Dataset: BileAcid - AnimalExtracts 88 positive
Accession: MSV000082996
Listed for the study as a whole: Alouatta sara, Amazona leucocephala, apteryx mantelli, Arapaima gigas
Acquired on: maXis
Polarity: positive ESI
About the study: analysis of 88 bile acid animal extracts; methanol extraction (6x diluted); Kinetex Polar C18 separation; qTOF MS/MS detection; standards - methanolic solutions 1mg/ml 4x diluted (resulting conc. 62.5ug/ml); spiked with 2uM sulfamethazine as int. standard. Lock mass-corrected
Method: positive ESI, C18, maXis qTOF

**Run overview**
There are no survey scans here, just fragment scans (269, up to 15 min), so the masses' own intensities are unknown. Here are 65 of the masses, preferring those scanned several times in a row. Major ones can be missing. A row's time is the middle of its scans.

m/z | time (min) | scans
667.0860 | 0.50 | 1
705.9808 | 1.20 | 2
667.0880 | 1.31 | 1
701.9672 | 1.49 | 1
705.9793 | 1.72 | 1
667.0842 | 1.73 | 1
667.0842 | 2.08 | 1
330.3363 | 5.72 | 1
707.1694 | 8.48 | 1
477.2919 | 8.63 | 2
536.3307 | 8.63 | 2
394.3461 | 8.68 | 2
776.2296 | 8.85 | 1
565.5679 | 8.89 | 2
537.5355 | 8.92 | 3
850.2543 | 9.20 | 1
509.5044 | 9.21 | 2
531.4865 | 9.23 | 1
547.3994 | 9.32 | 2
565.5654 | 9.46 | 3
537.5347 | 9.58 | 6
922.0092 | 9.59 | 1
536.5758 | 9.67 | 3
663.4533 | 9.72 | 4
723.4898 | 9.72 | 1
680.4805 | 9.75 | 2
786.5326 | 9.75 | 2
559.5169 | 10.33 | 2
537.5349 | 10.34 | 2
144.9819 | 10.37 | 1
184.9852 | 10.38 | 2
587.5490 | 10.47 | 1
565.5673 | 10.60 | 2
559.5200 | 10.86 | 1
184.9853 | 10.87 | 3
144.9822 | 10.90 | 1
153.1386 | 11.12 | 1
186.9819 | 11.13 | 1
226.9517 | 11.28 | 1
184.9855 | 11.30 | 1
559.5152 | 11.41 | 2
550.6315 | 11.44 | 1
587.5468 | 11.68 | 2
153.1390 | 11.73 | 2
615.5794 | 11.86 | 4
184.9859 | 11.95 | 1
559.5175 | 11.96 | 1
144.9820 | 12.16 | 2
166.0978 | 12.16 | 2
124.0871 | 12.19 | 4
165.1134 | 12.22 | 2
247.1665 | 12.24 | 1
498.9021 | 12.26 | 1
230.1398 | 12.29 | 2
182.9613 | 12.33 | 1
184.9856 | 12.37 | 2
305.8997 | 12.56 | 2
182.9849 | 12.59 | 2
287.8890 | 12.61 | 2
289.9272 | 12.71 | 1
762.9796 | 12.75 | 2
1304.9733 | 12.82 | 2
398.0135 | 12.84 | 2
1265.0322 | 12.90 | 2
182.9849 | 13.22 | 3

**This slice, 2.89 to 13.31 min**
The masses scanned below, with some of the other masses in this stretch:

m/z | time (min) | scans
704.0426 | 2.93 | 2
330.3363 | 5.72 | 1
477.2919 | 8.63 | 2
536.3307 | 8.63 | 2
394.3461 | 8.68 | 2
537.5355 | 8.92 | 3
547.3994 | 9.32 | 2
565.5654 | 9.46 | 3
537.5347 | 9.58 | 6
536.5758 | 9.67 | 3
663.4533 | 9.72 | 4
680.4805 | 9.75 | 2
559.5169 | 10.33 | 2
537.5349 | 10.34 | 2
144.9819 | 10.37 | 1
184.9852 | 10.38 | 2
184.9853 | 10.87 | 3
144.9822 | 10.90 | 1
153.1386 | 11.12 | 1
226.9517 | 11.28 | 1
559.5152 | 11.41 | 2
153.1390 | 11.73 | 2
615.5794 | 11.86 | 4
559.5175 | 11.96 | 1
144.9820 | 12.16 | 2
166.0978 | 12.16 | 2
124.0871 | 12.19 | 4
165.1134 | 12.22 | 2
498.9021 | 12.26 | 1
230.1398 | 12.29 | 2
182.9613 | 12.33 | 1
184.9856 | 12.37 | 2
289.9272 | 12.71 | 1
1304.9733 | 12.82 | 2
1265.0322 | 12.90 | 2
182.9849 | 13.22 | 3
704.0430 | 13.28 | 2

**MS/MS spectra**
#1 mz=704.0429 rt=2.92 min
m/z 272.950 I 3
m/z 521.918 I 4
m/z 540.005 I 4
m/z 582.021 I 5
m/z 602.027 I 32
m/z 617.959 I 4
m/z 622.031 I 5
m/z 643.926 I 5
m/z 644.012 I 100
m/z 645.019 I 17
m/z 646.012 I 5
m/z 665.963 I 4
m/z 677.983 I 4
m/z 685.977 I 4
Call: Formula only (level 4): C19H21ClF3N3O20, [M+H]+.
Peaks:
m/z 645.019 C18H19ClF3NO19+•
m/z 644.012 C18H18ClF3NO19+ (loss of CH4N2O)
m/z 582.021 C16H16ClF3N3O15+

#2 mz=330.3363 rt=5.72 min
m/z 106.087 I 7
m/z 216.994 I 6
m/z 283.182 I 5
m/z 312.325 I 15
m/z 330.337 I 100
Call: Ion formula C20H44NO2+; adduct and structure open. Confidence 0.99.
Peaks:
m/z 330.337 C20H44NO2+ precursor
m/z 312.325 C20H42NO+ (loss of H2O)
m/z 106.087 C4H12NO2+
Ranked candidates for C20H40O2 [M+NH4]+:
eicosanoate, CCCCCCCCCCCCCCCCCCCC(=O)O 0.13
none of these 0.87

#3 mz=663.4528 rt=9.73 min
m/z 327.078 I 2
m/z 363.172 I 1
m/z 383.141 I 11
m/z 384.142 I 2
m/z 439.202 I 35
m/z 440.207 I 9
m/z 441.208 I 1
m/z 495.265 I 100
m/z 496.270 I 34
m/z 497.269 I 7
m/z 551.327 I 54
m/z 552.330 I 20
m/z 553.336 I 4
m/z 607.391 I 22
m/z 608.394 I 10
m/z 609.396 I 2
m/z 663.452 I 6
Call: Putatively Tris(2,4-di-tert-butylphenyl)phosphate (C42H63O4P, [M+H]+): CC(C)(C)c1ccc(OP(=O)(Oc2ccc(C(C)(C)C)cc2C(C)(C)C)Oc2ccc(C(C)(C)C)cc2C(C)(C)C)c(C(C)(C)C)c1. Compound class: Organic acids and derivatives / Organic phosphoric acids and derivatives.
Peaks:
m/z 663.452 C42H64O4P+ precursor
m/z 607.391 C38H56O4P+ (loss of C4H8)
m/z 551.327 C34H48O4P+
m/z 495.265 C30H40O4P+
m/z 439.202 C26H32O4P+
m/z 383.141 C22H24O4P+
m/z 327.078 C18H16O4P+

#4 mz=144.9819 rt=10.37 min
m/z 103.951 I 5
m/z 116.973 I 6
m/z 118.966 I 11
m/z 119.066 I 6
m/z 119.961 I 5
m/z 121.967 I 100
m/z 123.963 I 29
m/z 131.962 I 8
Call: Likely inorganic or metal-containing ion. Confidence 0.80.

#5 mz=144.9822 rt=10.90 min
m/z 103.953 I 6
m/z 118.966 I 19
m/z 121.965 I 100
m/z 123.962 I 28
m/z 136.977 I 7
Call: Likely inorganic or metal-containing ion. Confidence 0.65.

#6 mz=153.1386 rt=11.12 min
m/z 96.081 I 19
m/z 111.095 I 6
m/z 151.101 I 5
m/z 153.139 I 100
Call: Ion formula C9H17N2+; adduct and structure open. Confidence 1.00.
Peaks:
m/z 153.139 C9H17N2+ precursor
m/z 96.081 C6H10N+ (loss of C3H7N)

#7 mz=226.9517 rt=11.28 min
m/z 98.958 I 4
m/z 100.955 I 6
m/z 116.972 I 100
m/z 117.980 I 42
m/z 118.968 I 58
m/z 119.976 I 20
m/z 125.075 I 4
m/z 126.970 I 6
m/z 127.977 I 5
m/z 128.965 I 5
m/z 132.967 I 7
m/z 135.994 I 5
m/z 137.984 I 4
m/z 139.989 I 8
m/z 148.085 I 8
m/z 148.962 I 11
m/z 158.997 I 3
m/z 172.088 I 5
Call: Likely salt cluster ion. Confidence 0.80.

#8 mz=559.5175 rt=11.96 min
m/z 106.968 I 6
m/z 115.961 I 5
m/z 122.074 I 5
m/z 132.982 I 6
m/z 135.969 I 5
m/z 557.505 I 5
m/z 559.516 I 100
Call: Likely inorganic or metal-containing ion. Confidence 0.65.

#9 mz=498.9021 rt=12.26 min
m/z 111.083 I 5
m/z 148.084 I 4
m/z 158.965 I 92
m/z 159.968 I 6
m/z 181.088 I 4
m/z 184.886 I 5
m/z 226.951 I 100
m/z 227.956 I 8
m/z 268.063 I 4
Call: Likely salt cluster ion. Confidence 0.80.

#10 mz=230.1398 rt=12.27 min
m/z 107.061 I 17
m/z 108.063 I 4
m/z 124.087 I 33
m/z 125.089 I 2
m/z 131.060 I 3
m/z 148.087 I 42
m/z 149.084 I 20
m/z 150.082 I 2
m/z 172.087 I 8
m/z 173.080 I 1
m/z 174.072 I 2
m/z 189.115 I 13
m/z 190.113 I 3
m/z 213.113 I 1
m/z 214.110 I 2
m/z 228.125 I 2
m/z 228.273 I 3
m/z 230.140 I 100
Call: Ion formula C12H16N5+; adduct and structure open. Confidence 1.00. Class: Diazines.
Peaks:
m/z 230.140 C12H16N5+ precursor
m/z 172.087 C10H10N3+ (loss of C2H6N2)
m/z 148.087 C8H10N3+ (loss of C4H6N2)
m/z 131.060 C8H7N2+ (loss of C4H9N3)
m/z 124.087 C6H10N3+
m/z 107.061 C6H7N2+

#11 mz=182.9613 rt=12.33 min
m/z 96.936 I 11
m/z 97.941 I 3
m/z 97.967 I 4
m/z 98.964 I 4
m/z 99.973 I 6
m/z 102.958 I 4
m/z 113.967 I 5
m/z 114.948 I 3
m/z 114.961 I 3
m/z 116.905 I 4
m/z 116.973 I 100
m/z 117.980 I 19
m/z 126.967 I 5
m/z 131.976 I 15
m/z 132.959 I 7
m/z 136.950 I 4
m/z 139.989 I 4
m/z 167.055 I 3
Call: Likely inorganic or metal-containing ion. Confidence 0.80.

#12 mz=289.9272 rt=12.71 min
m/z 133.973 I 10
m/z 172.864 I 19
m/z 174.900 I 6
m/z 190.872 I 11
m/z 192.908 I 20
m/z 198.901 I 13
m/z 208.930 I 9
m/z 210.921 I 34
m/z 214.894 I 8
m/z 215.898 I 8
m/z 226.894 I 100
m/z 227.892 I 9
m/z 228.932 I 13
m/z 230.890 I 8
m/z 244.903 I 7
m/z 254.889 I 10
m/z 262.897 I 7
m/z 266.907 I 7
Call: Likely inorganic or metal-containing ion. Confidence 0.65.

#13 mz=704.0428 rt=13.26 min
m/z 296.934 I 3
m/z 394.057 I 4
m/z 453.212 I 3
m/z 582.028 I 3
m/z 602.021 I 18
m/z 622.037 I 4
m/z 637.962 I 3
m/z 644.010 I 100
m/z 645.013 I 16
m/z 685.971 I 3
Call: Formula C19H21ClF3N3O20 ([M+H]+), rings plus double bonds: 9. No structure assigned.
Peaks:
m/z 644.010 C18H18ClF3NO19+ (loss of CH4N2O)

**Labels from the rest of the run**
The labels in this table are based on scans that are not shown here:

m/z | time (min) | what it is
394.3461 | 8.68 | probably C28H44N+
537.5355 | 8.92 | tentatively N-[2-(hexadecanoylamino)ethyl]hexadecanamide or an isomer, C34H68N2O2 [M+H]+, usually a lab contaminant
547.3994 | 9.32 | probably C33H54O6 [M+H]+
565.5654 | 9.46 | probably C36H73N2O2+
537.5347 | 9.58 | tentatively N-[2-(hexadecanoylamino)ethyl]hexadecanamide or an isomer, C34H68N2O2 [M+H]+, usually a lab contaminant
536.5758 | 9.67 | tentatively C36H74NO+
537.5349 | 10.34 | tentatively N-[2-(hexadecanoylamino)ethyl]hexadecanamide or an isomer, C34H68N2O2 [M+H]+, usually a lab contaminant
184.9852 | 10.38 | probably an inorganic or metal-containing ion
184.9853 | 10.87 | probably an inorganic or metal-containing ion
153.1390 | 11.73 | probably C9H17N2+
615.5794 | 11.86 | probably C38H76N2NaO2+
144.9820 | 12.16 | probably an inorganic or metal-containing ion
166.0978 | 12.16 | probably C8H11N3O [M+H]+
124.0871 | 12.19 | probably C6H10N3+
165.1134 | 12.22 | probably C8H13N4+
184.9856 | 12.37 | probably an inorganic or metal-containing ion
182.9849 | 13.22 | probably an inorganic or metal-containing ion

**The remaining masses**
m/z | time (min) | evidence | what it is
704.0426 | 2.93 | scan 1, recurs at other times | probably C19H21ClF3N3O20 [M+H]+ (perhaps background, or a peak's tail)
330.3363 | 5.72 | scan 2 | C20H44NO2+
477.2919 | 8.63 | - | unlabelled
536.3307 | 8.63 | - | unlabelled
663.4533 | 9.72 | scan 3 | putatively Tris(2,4-di-tert-butylphenyl)phosphate, C42H63O4P [M+H]+, usually a lab contaminant
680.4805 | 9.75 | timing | probably [M+NH4]+ of the molecule that gives 663.4533 (putatively Tris(2,4-di-tert-butylphenyl)phosphate), usually a lab contaminant
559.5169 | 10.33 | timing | probably [M+Na]+ of the molecule that gives 537.5349 (tentatively N-[2-(hexadecanoylamino)ethyl]hexadecanamide or an isomer), usually a lab contaminant
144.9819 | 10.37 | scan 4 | probably an inorganic or metal-containing ion
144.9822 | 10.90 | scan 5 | probably an inorganic or metal-containing ion
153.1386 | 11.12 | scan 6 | C9H17N2+
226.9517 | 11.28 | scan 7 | probably a salt cluster ion
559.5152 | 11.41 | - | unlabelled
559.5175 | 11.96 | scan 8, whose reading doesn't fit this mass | unlabelled
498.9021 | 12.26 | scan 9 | probably a salt cluster ion
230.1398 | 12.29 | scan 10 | C12H16N5+
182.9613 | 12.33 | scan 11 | probably an inorganic or metal-containing ion
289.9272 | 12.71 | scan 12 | probably an inorganic or metal-containing ion
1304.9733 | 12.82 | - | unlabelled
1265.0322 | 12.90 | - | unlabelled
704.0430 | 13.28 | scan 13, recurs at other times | probably C19H21ClF3N3O20 [M+H]+ (perhaps background, or a peak's tail)

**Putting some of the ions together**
- At 9.72 min, 2 masses probably come from one molecule, putatively Tris(2,4-di-tert-butylphenyl)phosphate (C42H63O4P), usually a lab contaminant: 663.4533 [M+H]+ and 680.4805 [M+NH4]+.
- At 10.34 min, 2 masses probably come from one molecule, tentatively N-[2-(hexadecanoylamino)ethyl]hexadecanamide or an isomer (C34H68N2O2), usually a lab contaminant: 537.5349 [M+H]+ and 559.5169 [M+Na]+.